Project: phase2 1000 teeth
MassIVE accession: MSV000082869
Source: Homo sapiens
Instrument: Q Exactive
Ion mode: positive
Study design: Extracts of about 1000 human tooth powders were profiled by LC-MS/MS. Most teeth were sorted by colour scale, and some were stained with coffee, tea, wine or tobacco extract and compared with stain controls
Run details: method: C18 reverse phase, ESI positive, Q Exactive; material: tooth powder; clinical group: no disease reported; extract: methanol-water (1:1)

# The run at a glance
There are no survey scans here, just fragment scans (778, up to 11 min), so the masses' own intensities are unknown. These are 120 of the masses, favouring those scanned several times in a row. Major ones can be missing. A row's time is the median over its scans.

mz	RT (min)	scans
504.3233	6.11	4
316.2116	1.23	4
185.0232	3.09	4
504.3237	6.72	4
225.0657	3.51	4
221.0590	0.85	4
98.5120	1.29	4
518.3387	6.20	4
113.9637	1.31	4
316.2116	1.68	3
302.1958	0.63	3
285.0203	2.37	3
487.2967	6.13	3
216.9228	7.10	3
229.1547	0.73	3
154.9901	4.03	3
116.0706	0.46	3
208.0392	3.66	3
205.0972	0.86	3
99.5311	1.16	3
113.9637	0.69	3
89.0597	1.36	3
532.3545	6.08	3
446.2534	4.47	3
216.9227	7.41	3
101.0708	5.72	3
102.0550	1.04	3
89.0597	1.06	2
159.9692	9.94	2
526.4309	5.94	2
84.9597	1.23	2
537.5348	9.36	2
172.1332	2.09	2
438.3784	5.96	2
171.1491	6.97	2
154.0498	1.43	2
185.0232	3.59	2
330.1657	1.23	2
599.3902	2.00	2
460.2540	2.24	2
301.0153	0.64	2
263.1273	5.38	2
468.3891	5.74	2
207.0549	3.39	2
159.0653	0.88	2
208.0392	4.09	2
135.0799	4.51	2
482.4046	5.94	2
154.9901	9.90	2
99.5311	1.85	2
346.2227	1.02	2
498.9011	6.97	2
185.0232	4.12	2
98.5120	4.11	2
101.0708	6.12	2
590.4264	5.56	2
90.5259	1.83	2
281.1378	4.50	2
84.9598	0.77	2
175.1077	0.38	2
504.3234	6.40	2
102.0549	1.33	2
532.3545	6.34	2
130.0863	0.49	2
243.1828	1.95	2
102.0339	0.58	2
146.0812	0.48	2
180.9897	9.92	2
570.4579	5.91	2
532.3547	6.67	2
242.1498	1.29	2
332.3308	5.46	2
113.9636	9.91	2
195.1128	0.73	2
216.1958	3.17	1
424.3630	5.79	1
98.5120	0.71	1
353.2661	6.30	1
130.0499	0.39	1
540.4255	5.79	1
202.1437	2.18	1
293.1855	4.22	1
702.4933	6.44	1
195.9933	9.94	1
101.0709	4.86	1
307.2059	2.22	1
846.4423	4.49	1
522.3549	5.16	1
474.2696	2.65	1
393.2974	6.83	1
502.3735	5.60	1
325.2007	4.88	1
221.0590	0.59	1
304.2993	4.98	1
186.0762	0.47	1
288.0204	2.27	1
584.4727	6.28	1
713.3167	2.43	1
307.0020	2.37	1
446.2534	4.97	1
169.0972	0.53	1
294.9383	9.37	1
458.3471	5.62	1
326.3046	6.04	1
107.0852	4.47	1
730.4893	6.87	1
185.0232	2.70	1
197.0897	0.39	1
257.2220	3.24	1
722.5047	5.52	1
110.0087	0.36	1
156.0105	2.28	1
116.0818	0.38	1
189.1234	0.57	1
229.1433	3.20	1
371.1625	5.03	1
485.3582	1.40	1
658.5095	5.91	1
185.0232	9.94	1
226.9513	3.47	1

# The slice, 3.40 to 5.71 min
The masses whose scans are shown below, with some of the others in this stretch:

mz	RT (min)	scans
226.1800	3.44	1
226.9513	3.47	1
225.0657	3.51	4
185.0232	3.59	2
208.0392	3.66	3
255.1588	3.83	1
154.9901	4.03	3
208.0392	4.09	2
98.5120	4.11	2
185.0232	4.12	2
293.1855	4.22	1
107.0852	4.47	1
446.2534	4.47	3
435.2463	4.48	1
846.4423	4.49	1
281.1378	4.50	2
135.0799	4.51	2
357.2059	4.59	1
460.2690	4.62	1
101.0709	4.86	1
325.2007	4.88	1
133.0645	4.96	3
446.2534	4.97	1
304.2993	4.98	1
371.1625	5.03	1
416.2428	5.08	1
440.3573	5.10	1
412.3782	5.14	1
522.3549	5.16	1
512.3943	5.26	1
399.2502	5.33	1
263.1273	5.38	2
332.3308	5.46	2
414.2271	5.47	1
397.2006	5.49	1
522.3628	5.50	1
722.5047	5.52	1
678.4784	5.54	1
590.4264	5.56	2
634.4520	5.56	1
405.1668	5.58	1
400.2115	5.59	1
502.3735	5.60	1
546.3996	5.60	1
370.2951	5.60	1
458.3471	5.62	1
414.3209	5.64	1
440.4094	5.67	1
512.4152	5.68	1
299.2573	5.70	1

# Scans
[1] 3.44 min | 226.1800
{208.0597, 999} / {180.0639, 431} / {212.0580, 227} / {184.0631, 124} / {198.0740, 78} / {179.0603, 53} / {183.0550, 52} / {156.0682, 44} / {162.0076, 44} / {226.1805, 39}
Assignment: Best ion formula, uncertain: C13H24NO2+. This scan alone may not settle the call.

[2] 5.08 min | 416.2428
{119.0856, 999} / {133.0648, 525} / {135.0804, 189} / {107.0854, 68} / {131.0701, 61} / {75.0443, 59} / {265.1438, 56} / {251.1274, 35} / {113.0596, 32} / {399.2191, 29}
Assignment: Ion C24H34NO5+, likely [M+NH4]+ of C24H30O5; structure open. Estimated probability 0.97.
Peaks:
75.0443: C3H7O2+
107.0854: C8H11+
119.0856: C9H11+
131.0701: C6H11O3+
133.0648: C9H9O+
135.0804: C9H11O+
265.1438: C15H21O4+

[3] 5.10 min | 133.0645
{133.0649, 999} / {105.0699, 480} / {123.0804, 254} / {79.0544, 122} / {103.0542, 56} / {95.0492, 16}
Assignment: Ion formula C9H9O+; adduct and structure open. Estimated probability 1.00. Likely class: Benzene and substituted derivatives.
Peaks:
79.0544: C6H7+ loss of C3H2O
103.0542: C8H7+ loss of CH2O
105.0699: C8H9+ loss of CO
133.0649: C9H9O+ precursor

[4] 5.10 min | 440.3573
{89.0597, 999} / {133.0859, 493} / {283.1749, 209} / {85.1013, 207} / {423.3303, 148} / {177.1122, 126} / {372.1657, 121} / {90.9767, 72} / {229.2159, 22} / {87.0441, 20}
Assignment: Ion C22H50NO7+, likely [M+NH4]+ of C22H46O7; structure open. Estimated probability 0.97. Likely class: Organooxygen compounds.
Peaks:
85.1013: C6H13+
89.0597: C4H9O2+
133.0859: C6H13O3+
177.1122: C8H17O4+
283.1749: C12H27O7+
423.3303: C22H47O7+ loss of NH3
Structure candidates for C22H46O7 [M+NH4]+, most likely first:
CCCCCCCCCCOCCOCCOCCOCCOCCOCCO, p=0.45
CC(C)CCCCCCCOCCOCCOCCOCCOCCOCCO, p=0.06
not listed, p=0.49

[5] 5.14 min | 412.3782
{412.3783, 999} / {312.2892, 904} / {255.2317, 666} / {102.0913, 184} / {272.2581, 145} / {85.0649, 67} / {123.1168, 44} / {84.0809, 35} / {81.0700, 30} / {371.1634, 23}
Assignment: Ion C25H50NO3+, likely [M+H]+ of C25H49NO3; structure open. Estimated probability 0.90. Likely class: Fatty Acyls.
Peaks:
85.0649: C5H9O+
102.0913: C5H12NO+
123.1168: C9H15+
255.2317: C16H31O2+
272.2581: C16H34NO2+
312.2892: C19H38NO2+
412.3783: C25H50NO3+ precursor
Structure candidates for C25H49NO3 [M+H]+, most likely first:
CCCCCCCCCCCCCC(=O)OCCN1C(C)(C)CC(O)CC1(C)C (in silico), p=0.18
not listed, p=0.82

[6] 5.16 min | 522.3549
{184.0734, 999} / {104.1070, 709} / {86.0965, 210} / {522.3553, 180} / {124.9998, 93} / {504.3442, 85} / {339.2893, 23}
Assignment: LPC 18:1, C26H52NO7P, [M+H]+; lysophosphatidylcholine by its class-specific fragments.
Peaks:
86.0965: C5H12N+
104.1070: C5H14NO+
124.9998: C2H6O4P+
184.0734: C5H15NO4P+
504.3442: C26H51NO6P+ loss of H2O
522.3553: C26H53NO7P+ precursor

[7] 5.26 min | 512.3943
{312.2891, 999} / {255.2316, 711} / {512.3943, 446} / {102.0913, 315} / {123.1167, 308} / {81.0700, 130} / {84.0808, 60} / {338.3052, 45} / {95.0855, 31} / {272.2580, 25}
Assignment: Best ion formula, uncertain: C29H54NO6+. Estimated probability 0.77.
Peaks:
81.0700: C6H9+
84.0808: C5H10N+
102.0913: C5H12NO+
123.1167: C9H15+
255.2316: C16H31O2+
312.2891: C19H38NO2+
338.3052: C21H40NO2+
512.3943: C29H54NO6+ precursor

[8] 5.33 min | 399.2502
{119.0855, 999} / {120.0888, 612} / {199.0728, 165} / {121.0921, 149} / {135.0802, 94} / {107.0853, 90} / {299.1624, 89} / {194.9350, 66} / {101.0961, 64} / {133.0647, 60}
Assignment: C18H39O7P, seen as [M+H]+; assigned to Tri(butoxyethyl)phosphate, CCCCOCCOP(=O)(OCCOCCCC)OCCOCCCC. Estimated probability 0.91.
Peaks:
101.0961: C6H13O+ (*CCOCCCC)
107.0853: C8H11+
119.0855: C9H11+
133.0647: C9H9O+
135.0802: C9H11O+
199.0728: C6H16O5P+
299.1624: C12H28O6P+ (*OP(=O)(OCCOCCCC)OCCOCCCC)
Structure candidates for C18H39O7P [M+H]+, most likely first:
Tri(butoxyethyl)phosphate, CCCCOCCOP(=O)(OCCOCCCC)OCCOCCCC, p=0.91
not listed, p=0.09

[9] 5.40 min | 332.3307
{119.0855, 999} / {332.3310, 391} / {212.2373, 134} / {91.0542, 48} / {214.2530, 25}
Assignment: Ion formula C23H42N+; adduct and structure open. Estimated probability 1.00. Likely class: Benzene and substituted derivatives.
Peaks:
91.0542: C7H7+
119.0855: C9H11+
212.2373: C14H30N+
332.3310: C23H42N+ precursor

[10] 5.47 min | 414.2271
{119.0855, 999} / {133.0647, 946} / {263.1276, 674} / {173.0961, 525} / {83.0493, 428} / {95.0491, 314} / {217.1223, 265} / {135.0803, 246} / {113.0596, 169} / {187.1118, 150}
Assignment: Ion formula C24H32NO5+; adduct and structure open. Estimated probability 0.97.
Peaks:
83.0493: C5H7O+
95.0491: C6H7O+
113.0596: C6H9O2+
119.0855: C9H11+
133.0647: C9H9O+
135.0803: C9H11O+
173.0961: C12H13O+
187.1118: C13H15O+
217.1223: C14H17O2+
263.1276: C15H19O4+

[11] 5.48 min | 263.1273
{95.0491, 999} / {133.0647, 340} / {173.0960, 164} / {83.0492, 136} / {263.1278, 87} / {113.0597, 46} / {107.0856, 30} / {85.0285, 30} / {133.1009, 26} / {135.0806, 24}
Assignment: Ion formula C15H19O4+; adduct and structure open. Estimated probability 1.00.
Peaks:
83.0492: C5H7O+
95.0491: C6H7O+
113.0597: C6H9O2+
133.0647: C9H9O+
173.0960: C12H13O+ loss of C3H6O3
263.1278: C15H19O4+ precursor

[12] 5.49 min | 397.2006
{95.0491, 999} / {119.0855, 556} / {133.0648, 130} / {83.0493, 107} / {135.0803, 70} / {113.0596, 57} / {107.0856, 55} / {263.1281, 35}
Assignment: Best ion formula, uncertain: C24H29O5+. Estimated probability 0.83.
Peaks:
83.0493: C5H7O+
95.0491: C6H7O+
107.0856: C8H11+
113.0596: C6H9O2+
119.0855: C9H11+
133.0648: C9H9O+
135.0803: C9H11O+

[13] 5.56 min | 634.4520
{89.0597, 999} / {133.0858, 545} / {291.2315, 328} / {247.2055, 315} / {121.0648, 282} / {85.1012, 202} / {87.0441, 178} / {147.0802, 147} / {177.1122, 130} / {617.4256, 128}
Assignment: Level 2: Nonoxynol-9 | C33H60O10 | [M+NH4]+ | CCCCCCCCCc1ccc(OCCOCCOCCOCCOCCOCCOCCOCCOCCO)cc1. Class: Phenol ethers.
Peaks:
85.1012: C6H13+ (*CCCCCC)
87.0441: C4H7O2+
89.0597: C4H9O2+ (*CCOCCO)
121.0648: C8H9O+
133.0858: C6H13O3+ (*CCOCCOCCO)
147.0802: C10H11O+
177.1122: C8H17O4+ (*CCOCCOCCOCCO)
247.2055: C17H27O+ (*CCOc1ccc(CCCCCCCCC)cc1)
291.2315: C19H31O2+ (*CCOCCOc1ccc(CCCCCCCCC)cc1)
617.4256: C33H61O10+ loss of NH3

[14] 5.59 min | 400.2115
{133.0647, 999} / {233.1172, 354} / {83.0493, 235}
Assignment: Ion C23H30NO5+, likely [M+NH4]+ of C23H26O5; structure open. Estimated probability 0.95. Likely class: Benzene and substituted derivatives.
Peaks:
83.0493: C5H7O+
133.0647: C9H9O+
233.1172: C14H17O3+

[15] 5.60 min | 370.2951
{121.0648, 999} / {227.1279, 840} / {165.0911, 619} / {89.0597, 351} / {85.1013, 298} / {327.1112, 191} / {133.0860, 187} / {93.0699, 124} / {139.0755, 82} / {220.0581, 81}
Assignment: Ion C21H40NO4+, likely [M+NH4]+ of C21H36O4; structure open. Estimated probability 0.98. Likely class: Phenol ethers.
Peaks:
85.1013: C6H13+
93.0699: C7H9+
121.0648: C8H9O+
139.0755: C8H11O2+
165.0911: C10H13O2+
227.1279: C12H19O4+
Structure candidates for C21H36O4 [M+NH4]+, most likely first:
CCCCCCC(C)(C)c1ccc(OCCOCCOCCO)cc1, p=0.29
not listed, p=0.71

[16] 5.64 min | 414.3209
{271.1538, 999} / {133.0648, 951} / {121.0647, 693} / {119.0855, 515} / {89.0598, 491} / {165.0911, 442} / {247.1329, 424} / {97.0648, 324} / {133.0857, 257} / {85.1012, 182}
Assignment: Ion formula C23H44NO5+; adduct and structure open. Estimated probability 1.00.
Peaks:
85.1012: C6H13+
97.0648: C6H9O+
119.0855: C9H11+
121.0647: C8H9O+
133.0648: C9H9O+
165.0911: C10H13O2+
271.1538: C14H23O5+

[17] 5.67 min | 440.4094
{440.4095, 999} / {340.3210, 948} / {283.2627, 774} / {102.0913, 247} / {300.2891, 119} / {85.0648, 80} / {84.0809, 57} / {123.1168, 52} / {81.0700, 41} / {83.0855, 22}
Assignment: Ion C27H54NO3+, likely [M+H]+ of C27H53NO3; structure open. Estimated probability 0.98. Likely class: Fatty Acyls.
Peaks:
81.0700: C6H9+
84.0809: C5H10N+
85.0648: C5H9O+
102.0913: C5H12NO+
123.1168: C9H15+
283.2627: C18H35O2+
300.2891: C18H38NO2+
340.3210: C21H42NO2+
440.4095: C27H54NO3+ precursor
Structure candidates for C27H53NO3 [M+H]+, most likely first:
CCCCCCCCCCCCCCCC(=O)OCCN1C(C)(C)CC(O)CC1(C)C (in silico), p=0.20
not listed, p=0.80

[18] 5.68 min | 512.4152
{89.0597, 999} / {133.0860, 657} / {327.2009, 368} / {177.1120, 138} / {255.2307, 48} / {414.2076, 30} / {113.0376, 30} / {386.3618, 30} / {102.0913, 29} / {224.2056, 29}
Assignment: Ion C26H58NO8+, likely [M+NH4]+ of C26H54O8; structure open. Estimated probability 0.95. Likely class: Organooxygen compounds.
Peaks:
89.0597: C4H9O2+
133.0860: C6H13O3+
177.1120: C8H17O4+
327.2009: C14H31O8+

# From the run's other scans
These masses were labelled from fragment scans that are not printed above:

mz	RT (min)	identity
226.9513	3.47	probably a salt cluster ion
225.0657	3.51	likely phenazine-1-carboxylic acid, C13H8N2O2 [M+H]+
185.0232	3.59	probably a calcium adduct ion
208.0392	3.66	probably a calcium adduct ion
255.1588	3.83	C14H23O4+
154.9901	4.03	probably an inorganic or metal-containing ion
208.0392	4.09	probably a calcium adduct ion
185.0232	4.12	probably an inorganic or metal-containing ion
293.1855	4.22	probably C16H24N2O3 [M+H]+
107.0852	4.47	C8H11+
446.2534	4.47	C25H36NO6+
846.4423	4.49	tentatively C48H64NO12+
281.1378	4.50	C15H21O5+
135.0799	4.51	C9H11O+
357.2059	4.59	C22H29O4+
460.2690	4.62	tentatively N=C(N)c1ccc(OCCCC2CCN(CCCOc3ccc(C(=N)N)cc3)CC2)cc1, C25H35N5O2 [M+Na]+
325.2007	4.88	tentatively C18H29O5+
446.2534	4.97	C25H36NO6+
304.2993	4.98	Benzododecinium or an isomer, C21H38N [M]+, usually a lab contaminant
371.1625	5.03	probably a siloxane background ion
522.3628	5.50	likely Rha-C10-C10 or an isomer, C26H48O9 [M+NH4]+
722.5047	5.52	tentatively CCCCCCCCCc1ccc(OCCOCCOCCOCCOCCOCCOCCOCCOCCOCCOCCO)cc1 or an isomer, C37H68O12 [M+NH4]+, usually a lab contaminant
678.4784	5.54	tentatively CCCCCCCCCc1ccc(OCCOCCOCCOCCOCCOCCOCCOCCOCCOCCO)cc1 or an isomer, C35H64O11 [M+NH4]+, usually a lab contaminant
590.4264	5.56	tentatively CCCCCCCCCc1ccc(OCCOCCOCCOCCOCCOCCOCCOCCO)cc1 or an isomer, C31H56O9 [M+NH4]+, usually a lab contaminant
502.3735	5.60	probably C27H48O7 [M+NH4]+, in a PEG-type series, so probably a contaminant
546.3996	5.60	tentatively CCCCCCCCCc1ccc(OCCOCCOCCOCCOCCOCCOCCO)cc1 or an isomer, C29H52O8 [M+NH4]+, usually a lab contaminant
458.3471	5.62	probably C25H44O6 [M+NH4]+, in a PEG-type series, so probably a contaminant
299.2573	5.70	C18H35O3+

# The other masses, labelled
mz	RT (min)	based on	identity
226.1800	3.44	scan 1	tentatively C13H24NO2+
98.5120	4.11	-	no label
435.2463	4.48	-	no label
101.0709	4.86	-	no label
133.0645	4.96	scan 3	C9H9O+
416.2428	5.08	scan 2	probably C24H30O5 [M+NH4]+
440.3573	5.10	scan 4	probably C22H46O7 [M+NH4]+
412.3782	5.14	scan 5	probably C25H49NO3 [M+H]+
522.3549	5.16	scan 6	LPC 18:1, C26H52NO7P [M+H]+
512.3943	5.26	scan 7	tentatively C29H54NO6+
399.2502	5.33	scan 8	Tri(butoxyethyl)phosphate, C18H39O7P [M+H]+, usually a lab contaminant
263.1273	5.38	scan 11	C15H19O4+
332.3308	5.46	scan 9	C23H42N+
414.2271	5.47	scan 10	C24H32NO5+
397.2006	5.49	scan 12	tentatively C24H29O5+
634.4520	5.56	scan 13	putatively Nonoxynol-9, C33H60O10 [M+NH4]+, usually a lab contaminant
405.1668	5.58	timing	probably [M+Na]+ of the molecule that gives 400.2115 (C23H26O5)
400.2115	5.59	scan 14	probably C23H26O5 [M+NH4]+
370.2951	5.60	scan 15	probably C21H36O4 [M+NH4]+, in a PEG-type series, so probably a contaminant
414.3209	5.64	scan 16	C23H44NO5+, in a PEG-type series, so probably a contaminant
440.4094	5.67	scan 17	probably C27H53NO3 [M+H]+
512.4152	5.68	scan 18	probably C26H54O8 [M+NH4]+, in a PEG-type series, so probably a contaminant

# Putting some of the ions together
- At 5.59 min, 2 masses probably come from one molecule, C23H26O5: 400.2115 [M+NH4]+ and 405.1668 [M+Na]+.